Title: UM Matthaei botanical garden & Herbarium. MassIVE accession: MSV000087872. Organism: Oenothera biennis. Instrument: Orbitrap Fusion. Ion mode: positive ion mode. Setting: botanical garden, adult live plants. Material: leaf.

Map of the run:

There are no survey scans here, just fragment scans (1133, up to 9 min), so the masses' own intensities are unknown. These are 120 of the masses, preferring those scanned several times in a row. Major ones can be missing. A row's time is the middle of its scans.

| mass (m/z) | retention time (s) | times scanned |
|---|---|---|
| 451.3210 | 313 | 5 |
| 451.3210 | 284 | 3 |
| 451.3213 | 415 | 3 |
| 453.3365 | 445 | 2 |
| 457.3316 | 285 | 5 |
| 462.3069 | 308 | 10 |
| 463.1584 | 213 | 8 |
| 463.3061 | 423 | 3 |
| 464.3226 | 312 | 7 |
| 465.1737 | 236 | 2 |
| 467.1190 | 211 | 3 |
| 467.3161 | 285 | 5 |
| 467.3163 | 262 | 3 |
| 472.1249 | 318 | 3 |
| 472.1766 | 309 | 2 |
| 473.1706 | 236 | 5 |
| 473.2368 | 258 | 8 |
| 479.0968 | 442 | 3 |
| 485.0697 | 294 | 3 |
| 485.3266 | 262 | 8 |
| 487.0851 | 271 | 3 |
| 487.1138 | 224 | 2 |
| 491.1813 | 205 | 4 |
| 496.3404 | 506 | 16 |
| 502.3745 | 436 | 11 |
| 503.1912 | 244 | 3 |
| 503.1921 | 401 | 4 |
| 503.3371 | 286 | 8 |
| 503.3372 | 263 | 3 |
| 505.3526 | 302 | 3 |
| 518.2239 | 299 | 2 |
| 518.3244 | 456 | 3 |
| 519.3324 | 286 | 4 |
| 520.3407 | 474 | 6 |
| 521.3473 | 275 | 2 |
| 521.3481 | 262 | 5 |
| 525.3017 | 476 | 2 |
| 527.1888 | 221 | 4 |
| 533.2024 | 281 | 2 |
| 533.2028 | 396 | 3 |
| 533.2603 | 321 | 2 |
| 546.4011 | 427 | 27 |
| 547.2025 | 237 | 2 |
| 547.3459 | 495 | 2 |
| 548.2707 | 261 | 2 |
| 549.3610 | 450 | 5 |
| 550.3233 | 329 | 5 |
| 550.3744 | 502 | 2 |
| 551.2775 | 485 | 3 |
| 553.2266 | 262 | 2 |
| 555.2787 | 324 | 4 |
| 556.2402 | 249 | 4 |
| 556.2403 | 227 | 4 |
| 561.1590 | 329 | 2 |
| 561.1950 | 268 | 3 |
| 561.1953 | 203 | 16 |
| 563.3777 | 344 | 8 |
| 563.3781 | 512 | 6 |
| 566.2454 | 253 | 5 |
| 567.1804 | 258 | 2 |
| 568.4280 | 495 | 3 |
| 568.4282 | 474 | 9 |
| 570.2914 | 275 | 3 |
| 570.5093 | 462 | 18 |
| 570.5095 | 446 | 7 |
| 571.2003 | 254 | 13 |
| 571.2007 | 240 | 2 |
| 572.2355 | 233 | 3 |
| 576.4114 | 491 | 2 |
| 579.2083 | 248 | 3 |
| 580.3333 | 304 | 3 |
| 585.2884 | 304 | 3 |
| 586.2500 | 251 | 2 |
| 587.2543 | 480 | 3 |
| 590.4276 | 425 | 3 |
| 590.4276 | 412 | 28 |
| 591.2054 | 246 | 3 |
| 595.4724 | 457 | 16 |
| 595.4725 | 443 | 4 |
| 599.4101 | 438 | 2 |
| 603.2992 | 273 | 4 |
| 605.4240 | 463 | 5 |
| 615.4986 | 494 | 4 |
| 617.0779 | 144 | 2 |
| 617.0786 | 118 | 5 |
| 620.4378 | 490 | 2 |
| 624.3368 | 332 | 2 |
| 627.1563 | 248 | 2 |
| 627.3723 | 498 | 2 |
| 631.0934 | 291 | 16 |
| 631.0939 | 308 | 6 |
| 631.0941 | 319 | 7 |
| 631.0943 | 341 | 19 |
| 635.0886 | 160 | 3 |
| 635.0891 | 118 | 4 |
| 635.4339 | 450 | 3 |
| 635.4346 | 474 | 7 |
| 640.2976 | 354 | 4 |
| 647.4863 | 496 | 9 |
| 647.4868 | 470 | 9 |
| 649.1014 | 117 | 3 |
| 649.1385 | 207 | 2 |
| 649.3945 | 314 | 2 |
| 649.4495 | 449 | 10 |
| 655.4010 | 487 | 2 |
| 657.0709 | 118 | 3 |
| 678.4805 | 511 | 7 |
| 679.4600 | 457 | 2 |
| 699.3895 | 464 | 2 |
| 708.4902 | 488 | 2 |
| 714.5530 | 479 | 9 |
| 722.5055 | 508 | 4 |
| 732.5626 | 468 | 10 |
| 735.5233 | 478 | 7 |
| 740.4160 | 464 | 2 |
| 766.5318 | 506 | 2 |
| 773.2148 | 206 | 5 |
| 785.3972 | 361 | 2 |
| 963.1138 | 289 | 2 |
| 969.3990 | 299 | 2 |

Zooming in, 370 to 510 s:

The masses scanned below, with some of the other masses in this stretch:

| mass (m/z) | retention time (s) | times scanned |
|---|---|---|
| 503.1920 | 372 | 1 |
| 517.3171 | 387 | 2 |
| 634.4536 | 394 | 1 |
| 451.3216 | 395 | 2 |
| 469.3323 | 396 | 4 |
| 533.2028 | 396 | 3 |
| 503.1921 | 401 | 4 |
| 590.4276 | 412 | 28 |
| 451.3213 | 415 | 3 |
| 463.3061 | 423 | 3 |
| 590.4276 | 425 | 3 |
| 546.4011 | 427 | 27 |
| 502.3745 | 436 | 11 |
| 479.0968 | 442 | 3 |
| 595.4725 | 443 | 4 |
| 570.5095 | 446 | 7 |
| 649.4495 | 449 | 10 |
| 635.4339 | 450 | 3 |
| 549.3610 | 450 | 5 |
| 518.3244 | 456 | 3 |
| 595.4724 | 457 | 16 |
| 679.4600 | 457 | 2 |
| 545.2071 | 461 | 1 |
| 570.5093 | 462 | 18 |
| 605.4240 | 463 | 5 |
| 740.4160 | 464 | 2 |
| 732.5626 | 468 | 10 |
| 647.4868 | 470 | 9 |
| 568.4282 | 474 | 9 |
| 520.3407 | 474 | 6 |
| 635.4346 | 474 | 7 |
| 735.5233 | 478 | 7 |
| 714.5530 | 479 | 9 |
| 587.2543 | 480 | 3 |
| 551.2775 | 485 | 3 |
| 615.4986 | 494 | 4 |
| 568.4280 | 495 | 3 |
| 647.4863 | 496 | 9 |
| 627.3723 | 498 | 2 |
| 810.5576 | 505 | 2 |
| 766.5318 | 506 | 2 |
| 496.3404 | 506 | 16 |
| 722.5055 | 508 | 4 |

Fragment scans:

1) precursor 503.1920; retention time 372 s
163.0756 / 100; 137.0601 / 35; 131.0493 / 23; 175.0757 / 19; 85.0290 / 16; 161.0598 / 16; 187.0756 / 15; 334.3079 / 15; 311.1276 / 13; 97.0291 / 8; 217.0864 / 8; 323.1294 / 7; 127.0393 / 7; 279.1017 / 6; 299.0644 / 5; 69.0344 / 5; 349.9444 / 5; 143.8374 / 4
Ion formula C26H31O10+; adduct and structure open. Confidence 0.99.
Peaks:
- 323.1294 = C20H19O4+
- 279.1017 = C18H15O3+
- 217.0864 = C13H13O3+
- 187.0756 = C12H11O2+
- 175.0757 = C11H11O2+
- 163.0756 = C10H11O2+
- 161.0598 = C10H9O2+
- 137.0601 = C8H9O2+
- 131.0493 = C9H7O+
- 127.0393 = C6H7O3+
- 97.0291 = C5H5O2+
- 85.0290 = C4H5O2+
- 69.0344 = C4H5O+

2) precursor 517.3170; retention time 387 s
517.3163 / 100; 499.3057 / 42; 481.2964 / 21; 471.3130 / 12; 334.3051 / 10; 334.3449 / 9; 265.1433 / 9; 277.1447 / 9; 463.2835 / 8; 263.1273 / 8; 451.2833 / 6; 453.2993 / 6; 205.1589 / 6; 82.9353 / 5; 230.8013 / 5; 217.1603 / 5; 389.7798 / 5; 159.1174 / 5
C30H45O7+; most likely C30H44O7 as [M+H]+. No structure assigned. Confidence 0.80.
Peaks:
- 517.3163 = precursor
- 499.3057 = C30H43O6+ (H2O lost)
- 481.2964 = C30H41O5+ (2 H2O lost)
- 471.3130 = C29H43O5+ (CH2O2 lost)
- 277.1447 = C16H21O4+
- 217.1603 = C15H21O+
- 205.1589 = C14H21O+
- 159.1174 = C12H15+

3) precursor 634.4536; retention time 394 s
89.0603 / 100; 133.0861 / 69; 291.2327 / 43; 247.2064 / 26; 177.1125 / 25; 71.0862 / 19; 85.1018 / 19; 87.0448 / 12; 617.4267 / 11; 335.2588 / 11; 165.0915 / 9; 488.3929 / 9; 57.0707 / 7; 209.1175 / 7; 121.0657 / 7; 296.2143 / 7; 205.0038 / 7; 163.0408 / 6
Ion formula C33H64NO10+; adduct and structure open. Confidence 1.00.
Peaks:
- 617.4267 = C33H61O10+ (NH3 lost)
- 335.2588 = C21H35O3+
- 291.2327 = C19H31O2+
- 247.2064 = C17H27O+
- 209.1175 = C12H17O3+
- 177.1125 = C8H17O4+
- 165.0915 = C10H13O2+
- 133.0861 = C6H13O3+
- 121.0657 = C8H9O+
- 89.0603 = C4H9O2+
- 87.0448 = C4H7O2+
- 85.1018 = C6H13+
- 71.0862 = C5H11+
- 57.0707 = C4H9+

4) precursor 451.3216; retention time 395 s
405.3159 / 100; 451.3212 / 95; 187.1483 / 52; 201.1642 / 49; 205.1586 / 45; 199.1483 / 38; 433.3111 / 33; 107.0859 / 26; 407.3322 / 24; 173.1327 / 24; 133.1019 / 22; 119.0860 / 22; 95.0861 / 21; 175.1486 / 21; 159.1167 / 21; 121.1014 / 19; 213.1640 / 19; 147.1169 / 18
Ion formula C30H43O3+; adduct and structure open. Confidence 1.00. Likely class: Prenol lipids.
Peaks:
- 451.3212 = precursor
- 433.3111 = C30H41O2+ (H2O lost)
- 407.3322 = C29H43O+ (CO2 lost)
- 405.3159 = C29H41O+ (CH2O2 lost)
- 213.1640 = C16H21+
- 205.1586 = C14H21O+
- 201.1642 = C15H21+
- 199.1483 = C15H19+
- 187.1483 = C14H19+
- 175.1486 = C13H19+
- 173.1327 = C13H17+
- 159.1167 = C12H15+
- 147.1169 = C11H15+
- 133.1019 = C10H13+
- 121.1014 = C9H13+
- 119.0860 = C9H11+
- 107.0859 = C8H11+
- 95.0861 = C7H11+

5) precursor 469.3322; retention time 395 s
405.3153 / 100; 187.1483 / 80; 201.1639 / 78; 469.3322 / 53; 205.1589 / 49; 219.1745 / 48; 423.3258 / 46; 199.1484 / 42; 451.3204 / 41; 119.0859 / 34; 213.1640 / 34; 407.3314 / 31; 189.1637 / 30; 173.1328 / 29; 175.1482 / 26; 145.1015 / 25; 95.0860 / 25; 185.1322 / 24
Ion formula C30H45O4+; adduct and structure open. Confidence 1.00. Likely class: Prenol lipids.
Peaks:
- 469.3322 = precursor
- 407.3314 = C29H43O+ (CH2O3 lost)
- 219.1745 = C15H23O+
- 213.1640 = C16H21+
- 205.1589 = C14H21O+
- 201.1639 = C15H21+
- 199.1484 = C15H19+
- 189.1637 = C14H21+
- 187.1483 = C14H19+
- 185.1322 = C14H17+
- 175.1482 = C13H19+
- 173.1328 = C13H17+
- 145.1015 = C11H13+
- 119.0859 = C9H11+
- 95.0860 = C7H11+

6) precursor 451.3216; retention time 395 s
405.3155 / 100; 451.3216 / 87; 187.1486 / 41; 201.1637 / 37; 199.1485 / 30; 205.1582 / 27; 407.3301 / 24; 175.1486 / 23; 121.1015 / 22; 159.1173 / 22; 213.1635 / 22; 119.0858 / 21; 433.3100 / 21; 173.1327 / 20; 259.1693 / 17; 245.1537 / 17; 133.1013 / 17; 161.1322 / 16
Ion formula C30H43O3+; adduct and structure open. Confidence 1.00. Likely class: Prenol lipids.
Peaks:
- 451.3216 = precursor
- 405.3155 = C29H41O+ (CH2O2 lost)
- 259.1693 = C17H23O2+
- 245.1537 = C16H21O2+
- 201.1637 = C15H21+
- 199.1485 = C15H19+
- 187.1486 = C14H19+
- 175.1486 = C13H19+
- 173.1327 = C13H17+
- 161.1322 = C12H17+
- 159.1173 = C12H15+
- 133.1013 = C10H13+
- 121.1015 = C9H13+
- 119.0858 = C9H11+

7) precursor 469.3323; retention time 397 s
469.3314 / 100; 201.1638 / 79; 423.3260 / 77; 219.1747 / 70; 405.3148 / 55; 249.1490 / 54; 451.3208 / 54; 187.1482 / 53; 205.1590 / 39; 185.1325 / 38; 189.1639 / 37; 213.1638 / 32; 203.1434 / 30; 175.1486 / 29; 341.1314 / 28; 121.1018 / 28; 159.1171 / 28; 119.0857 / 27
Ion formula C30H45O4+; adduct and structure open. Confidence 1.00. Likely class: Prenol lipids.
Peaks:
- 469.3314 = precursor
- 423.3260 = C29H43O2+ (CH2O2 lost)
- 249.1490 = C15H21O3+
- 219.1747 = C15H23O+
- 213.1638 = C16H21+
- 205.1590 = C14H21O+
- 203.1434 = C14H19O+
- 201.1638 = C15H21+
- 189.1639 = C14H21+
- 187.1482 = C14H19+
- 185.1325 = C14H17+
- 175.1486 = C13H19+
- 159.1171 = C12H15+
- 121.1018 = C9H13+
- 119.0857 = C9H11+

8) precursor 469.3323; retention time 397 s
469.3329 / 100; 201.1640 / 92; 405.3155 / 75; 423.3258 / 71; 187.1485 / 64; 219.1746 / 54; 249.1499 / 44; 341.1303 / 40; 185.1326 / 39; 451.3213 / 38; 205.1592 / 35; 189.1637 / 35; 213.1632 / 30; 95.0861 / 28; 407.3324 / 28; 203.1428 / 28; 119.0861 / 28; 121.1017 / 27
Ion formula C30H45O4+; adduct and structure open. Confidence 1.00. Likely class: Prenol lipids.
Peaks:
- 469.3329 = precursor
- 451.3213 = C30H43O3+ (H2O lost)
- 407.3324 = C29H43O+ (CH2O3 lost)
- 405.3155 = C29H41O+ (CH2O2 + H2O lost)
- 249.1499 = C15H21O3+
- 219.1746 = C15H23O+
- 205.1592 = C14H21O+
- 203.1428 = C14H19O+
- 201.1640 = C15H21+
- 189.1637 = C14H21+
- 187.1485 = C14H19+
- 185.1326 = C14H17+
- 121.1017 = C9H13+
- 119.0861 = C9H11+
- 95.0861 = C7H11+

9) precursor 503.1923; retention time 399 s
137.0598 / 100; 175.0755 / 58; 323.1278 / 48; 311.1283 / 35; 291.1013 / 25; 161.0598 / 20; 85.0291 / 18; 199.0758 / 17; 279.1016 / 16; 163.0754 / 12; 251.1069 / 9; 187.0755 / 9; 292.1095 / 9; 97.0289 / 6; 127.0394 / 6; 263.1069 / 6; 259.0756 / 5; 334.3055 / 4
Ion formula C26H31O10+; adduct and structure open. Confidence 1.00.
Peaks:
- 311.1283 = C19H19O4+
- 279.1016 = C18H15O3+
- 263.1069 = C18H15O2+
- 259.0756 = C18H11O2+
- 251.1069 = C17H15O2+
- 199.0758 = C13H11O2+
- 187.0755 = C12H11O2+
- 175.0755 = C11H11O2+
- 163.0754 = C10H11O2+
- 161.0598 = C10H9O2+
- 137.0598 = C8H9O2+
- 127.0394 = C6H7O3+
- 97.0289 = C5H5O2+
- 85.0291 = C4H5O2+

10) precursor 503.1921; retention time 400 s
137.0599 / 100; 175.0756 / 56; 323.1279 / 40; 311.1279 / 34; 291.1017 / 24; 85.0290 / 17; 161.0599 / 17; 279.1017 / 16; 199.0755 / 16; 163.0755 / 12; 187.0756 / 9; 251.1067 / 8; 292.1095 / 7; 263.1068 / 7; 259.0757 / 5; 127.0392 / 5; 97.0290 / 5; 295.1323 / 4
Ion formula C26H31O10+; adduct and structure open. Confidence 1.00.
Peaks:
- 323.1279 = C20H19O4+
- 311.1279 = C19H19O4+
- 291.1017 = C19H15O3+
- 279.1017 = C18H15O3+
- 263.1068 = C18H15O2+
- 259.0757 = C18H11O2+
- 251.1067 = C17H15O2+
- 199.0755 = C13H11O2+
- 187.0756 = C12H11O2+
- 175.0756 = C11H11O2+
- 163.0755 = C10H11O2+
- 161.0599 = C10H9O2+
- 137.0599 = C8H9O2+
- 127.0392 = C6H7O3+
- 97.0290 = C5H5O2+
- 85.0290 = C4H5O2+

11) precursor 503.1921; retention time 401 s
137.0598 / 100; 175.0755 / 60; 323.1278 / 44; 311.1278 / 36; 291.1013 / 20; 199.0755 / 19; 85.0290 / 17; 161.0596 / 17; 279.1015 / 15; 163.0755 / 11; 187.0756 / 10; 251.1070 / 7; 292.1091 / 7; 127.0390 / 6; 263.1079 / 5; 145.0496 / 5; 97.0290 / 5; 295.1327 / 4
Ion formula C26H31O10+; adduct and structure open. Confidence 1.00.
Peaks:
- 263.1079 = C18H15O2+
- 251.1070 = C17H15O2+
- 199.0755 = C13H11O2+
- 187.0756 = C12H11O2+
- 175.0755 = C11H11O2+
- 163.0755 = C10H11O2+
- 161.0596 = C10H9O2+
- 145.0496 = C6H9O4+
- 137.0598 = C8H9O2+
- 127.0390 = C6H7O3+
- 97.0290 = C5H5O2+
- 85.0290 = C4H5O2+

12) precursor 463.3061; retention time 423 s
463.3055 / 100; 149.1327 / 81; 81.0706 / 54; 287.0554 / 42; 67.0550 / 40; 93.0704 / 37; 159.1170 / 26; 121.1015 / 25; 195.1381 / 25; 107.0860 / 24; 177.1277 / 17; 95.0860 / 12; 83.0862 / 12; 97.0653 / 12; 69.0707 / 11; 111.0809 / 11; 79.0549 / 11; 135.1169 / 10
Ion formula C27H43O6+; adduct and structure open. Confidence 0.95.
Peaks:
- 463.3055 = precursor
- 195.1381 = C12H19O2+
- 177.1277 = C12H17O+
- 159.1170 = C12H15+
- 149.1327 = C11H17+
- 135.1169 = C10H15+
- 121.1015 = C9H13+
- 111.0809 = C7H11O+
- 107.0860 = C8H11+
- 97.0653 = C6H9O+
- 95.0860 = C7H11+
- 93.0704 = C7H9+
- 83.0862 = C6H11+
- 81.0706 = C6H9+
- 79.0549 = C6H7+
- 69.0707 = C5H9+
- 67.0550 = C5H7+

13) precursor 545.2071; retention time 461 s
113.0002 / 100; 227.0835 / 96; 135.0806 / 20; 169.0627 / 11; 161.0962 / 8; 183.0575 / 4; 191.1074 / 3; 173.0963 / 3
Fragments with one fitting formula: 161.0962 C11H13O+, 135.0806 C9H11O+.

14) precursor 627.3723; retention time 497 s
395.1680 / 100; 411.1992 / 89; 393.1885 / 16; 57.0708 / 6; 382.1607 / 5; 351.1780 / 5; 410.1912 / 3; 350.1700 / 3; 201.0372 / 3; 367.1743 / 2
No annotation.

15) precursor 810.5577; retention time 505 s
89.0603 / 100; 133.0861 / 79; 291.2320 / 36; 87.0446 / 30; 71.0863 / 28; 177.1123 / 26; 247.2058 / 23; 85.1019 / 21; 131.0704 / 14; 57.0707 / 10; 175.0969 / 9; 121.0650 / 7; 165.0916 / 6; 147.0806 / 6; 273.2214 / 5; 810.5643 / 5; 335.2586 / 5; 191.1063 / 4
Tentatively CCCCCCCCCc1ccc(OCCOCCOCCOCCOCCOCCOCCOCCOCCOCCOCCOCCOCCO)cc1 or a related isomer (C41H76O14, [M+NH4]+). Confidence 0.52.
Possible structures for C41H76O14 [M+NH4]+ (probability):
- CCCCCCCCCc1ccc(OCCOCCOCCOCCOCCOCCOCCOCCOCCOCCOCCOCCOCCO)cc1 23%
- CCCCCCC(C)(C)c1ccc(OCCOCCOCCOCCOCCOCCOCCOCCOCCOCCOCCOCCOCCO)cc1 5%
- CCC(C)CCC(CC)c1ccc(OCCOCCOCCOCCOCCOCCOCCOCCOCCOCCOCCOCCOCCO)cc1 5%
- CCCCCC(C)(CC)c1ccc(OCCOCCOCCOCCOCCOCCOCCOCCOCCOCCOCCOCCOCCO)cc1 3%
- something else 64%
Peaks:
- 810.5643 = precursor
- 335.2586 = C21H35O3+
- 291.2320 = C19H31O2+
- 273.2214 = C19H29O+
- 247.2058 = C17H27O+
- 177.1123 = C8H17O4+
- 175.0969 = C8H15O4+
- 165.0916 = C10H13O2+
- 147.0806 = C10H11O+
- 133.0861 = C6H13O3+
- 131.0704 = C6H11O3+
- 121.0650 = C8H9O+
- 89.0603 = C4H9O2+
- 87.0446 = C4H7O2+
- 85.1019 = C6H13+
- 71.0863 = C5H11+
- 57.0707 = C4H9+

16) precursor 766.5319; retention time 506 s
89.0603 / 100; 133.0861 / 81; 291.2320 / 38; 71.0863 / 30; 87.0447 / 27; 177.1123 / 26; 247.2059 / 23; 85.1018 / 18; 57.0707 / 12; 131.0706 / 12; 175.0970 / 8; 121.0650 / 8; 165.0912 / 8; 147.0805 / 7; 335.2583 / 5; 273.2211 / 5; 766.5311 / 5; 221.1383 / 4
Tentatively CCCCCCCCCc1ccc(OCCOCCOCCOCCOCCOCCOCCOCCOCCOCCOCCOCCO)cc1 or a related isomer (C39H72O13, [M+NH4]+). Confidence 0.52.
Possible structures for C39H72O13 [M+NH4]+ (probability):
- CCCCCCCCCc1ccc(OCCOCCOCCOCCOCCOCCOCCOCCOCCOCCOCCOCCO)cc1 33%
- CCCCCCC(C)(C)c1ccc(OCCOCCOCCOCCOCCOCCOCCOCCOCCOCCOCCOCCO)cc1 4%
- something else 63%
Peaks:
- 766.5311 = precursor
- 335.2583 = C21H35O3+
- 291.2320 = C19H31O2+
- 247.2059 = C17H27O+
- 221.1383 = C10H21O5+
- 177.1123 = C8H17O4+
- 175.0970 = C8H15O4+
- 165.0912 = C10H13O2+
- 147.0805 = C10H11O+
- 133.0861 = C6H13O3+
- 131.0706 = C6H11O3+
- 121.0650 = C8H9O+
- 89.0603 = C4H9O2+
- 87.0447 = C4H7O2+
- 85.1018 = C6H13+
- 71.0863 = C5H11+
- 57.0707 = C4H9+

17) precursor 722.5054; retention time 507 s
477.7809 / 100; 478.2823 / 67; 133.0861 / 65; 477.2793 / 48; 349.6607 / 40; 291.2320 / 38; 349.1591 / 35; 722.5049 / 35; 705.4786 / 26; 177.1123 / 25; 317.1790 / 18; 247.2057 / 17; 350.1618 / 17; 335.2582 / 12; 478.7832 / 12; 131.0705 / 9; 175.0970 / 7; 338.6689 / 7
C37H72NO12+; most likely C37H68O12 as [M+NH4]+. No structure assigned.

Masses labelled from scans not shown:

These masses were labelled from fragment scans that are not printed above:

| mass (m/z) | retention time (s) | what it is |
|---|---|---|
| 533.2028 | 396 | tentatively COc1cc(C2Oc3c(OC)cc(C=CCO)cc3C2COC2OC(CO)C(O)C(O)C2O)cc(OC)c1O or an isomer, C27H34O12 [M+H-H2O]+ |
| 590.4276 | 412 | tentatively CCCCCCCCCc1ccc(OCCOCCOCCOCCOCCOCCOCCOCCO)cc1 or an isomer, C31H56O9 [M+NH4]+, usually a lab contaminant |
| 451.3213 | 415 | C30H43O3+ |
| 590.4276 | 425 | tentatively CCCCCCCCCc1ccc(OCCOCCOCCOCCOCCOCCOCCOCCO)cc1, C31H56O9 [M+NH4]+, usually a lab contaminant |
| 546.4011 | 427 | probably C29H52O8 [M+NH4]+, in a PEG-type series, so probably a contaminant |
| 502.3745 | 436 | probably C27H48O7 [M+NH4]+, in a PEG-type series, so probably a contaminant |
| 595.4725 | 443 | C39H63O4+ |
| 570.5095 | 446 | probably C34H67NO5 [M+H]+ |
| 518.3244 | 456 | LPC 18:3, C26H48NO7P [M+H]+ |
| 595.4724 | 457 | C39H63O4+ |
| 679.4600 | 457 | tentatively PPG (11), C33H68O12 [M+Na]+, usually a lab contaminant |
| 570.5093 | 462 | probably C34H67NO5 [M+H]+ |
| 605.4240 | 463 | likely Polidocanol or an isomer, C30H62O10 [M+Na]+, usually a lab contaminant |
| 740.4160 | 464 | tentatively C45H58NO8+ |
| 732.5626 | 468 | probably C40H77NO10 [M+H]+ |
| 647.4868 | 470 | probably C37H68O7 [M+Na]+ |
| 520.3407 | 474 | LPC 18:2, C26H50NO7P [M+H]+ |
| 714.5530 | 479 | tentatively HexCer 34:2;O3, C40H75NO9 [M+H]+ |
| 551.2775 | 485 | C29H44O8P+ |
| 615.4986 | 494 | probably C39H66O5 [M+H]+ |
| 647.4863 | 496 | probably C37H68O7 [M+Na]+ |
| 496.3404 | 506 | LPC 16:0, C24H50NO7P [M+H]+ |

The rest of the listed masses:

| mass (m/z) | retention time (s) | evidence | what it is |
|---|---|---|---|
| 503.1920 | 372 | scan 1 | C26H31O10+ |
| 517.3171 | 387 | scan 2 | probably C30H44O7 [M+H]+ |
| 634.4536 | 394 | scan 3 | C33H64NO10+, in a PEG-type series, so probably a contaminant |
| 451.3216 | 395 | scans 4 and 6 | C30H43O3+ |
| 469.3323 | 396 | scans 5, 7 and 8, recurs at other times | C30H45O4+ (perhaps background, or a peak's tail) |
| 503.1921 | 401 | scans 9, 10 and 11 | C26H31O10+ |
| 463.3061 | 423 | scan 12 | C27H43O6+ |
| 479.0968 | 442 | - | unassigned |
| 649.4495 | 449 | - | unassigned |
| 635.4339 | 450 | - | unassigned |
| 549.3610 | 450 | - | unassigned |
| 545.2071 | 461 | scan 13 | unassigned |
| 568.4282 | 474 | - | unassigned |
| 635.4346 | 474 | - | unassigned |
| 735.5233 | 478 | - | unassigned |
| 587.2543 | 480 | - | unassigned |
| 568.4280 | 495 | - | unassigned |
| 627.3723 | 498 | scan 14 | unassigned |
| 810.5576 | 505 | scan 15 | tentatively CCCCCCCCCc1ccc(OCCOCCOCCOCCOCCOCCOCCOCCOCCOCCOCCOCCOCCO)cc1 or an isomer, C41H76O14 [M+NH4]+, usually a lab contaminant |
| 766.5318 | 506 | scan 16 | tentatively CCCCCCCCCc1ccc(OCCOCCOCCOCCOCCOCCOCCOCCOCCOCCOCCOCCO)cc1 or an isomer, C39H72O13 [M+NH4]+, usually a lab contaminant |
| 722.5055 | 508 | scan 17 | probably C37H68O12 [M+NH4]+ |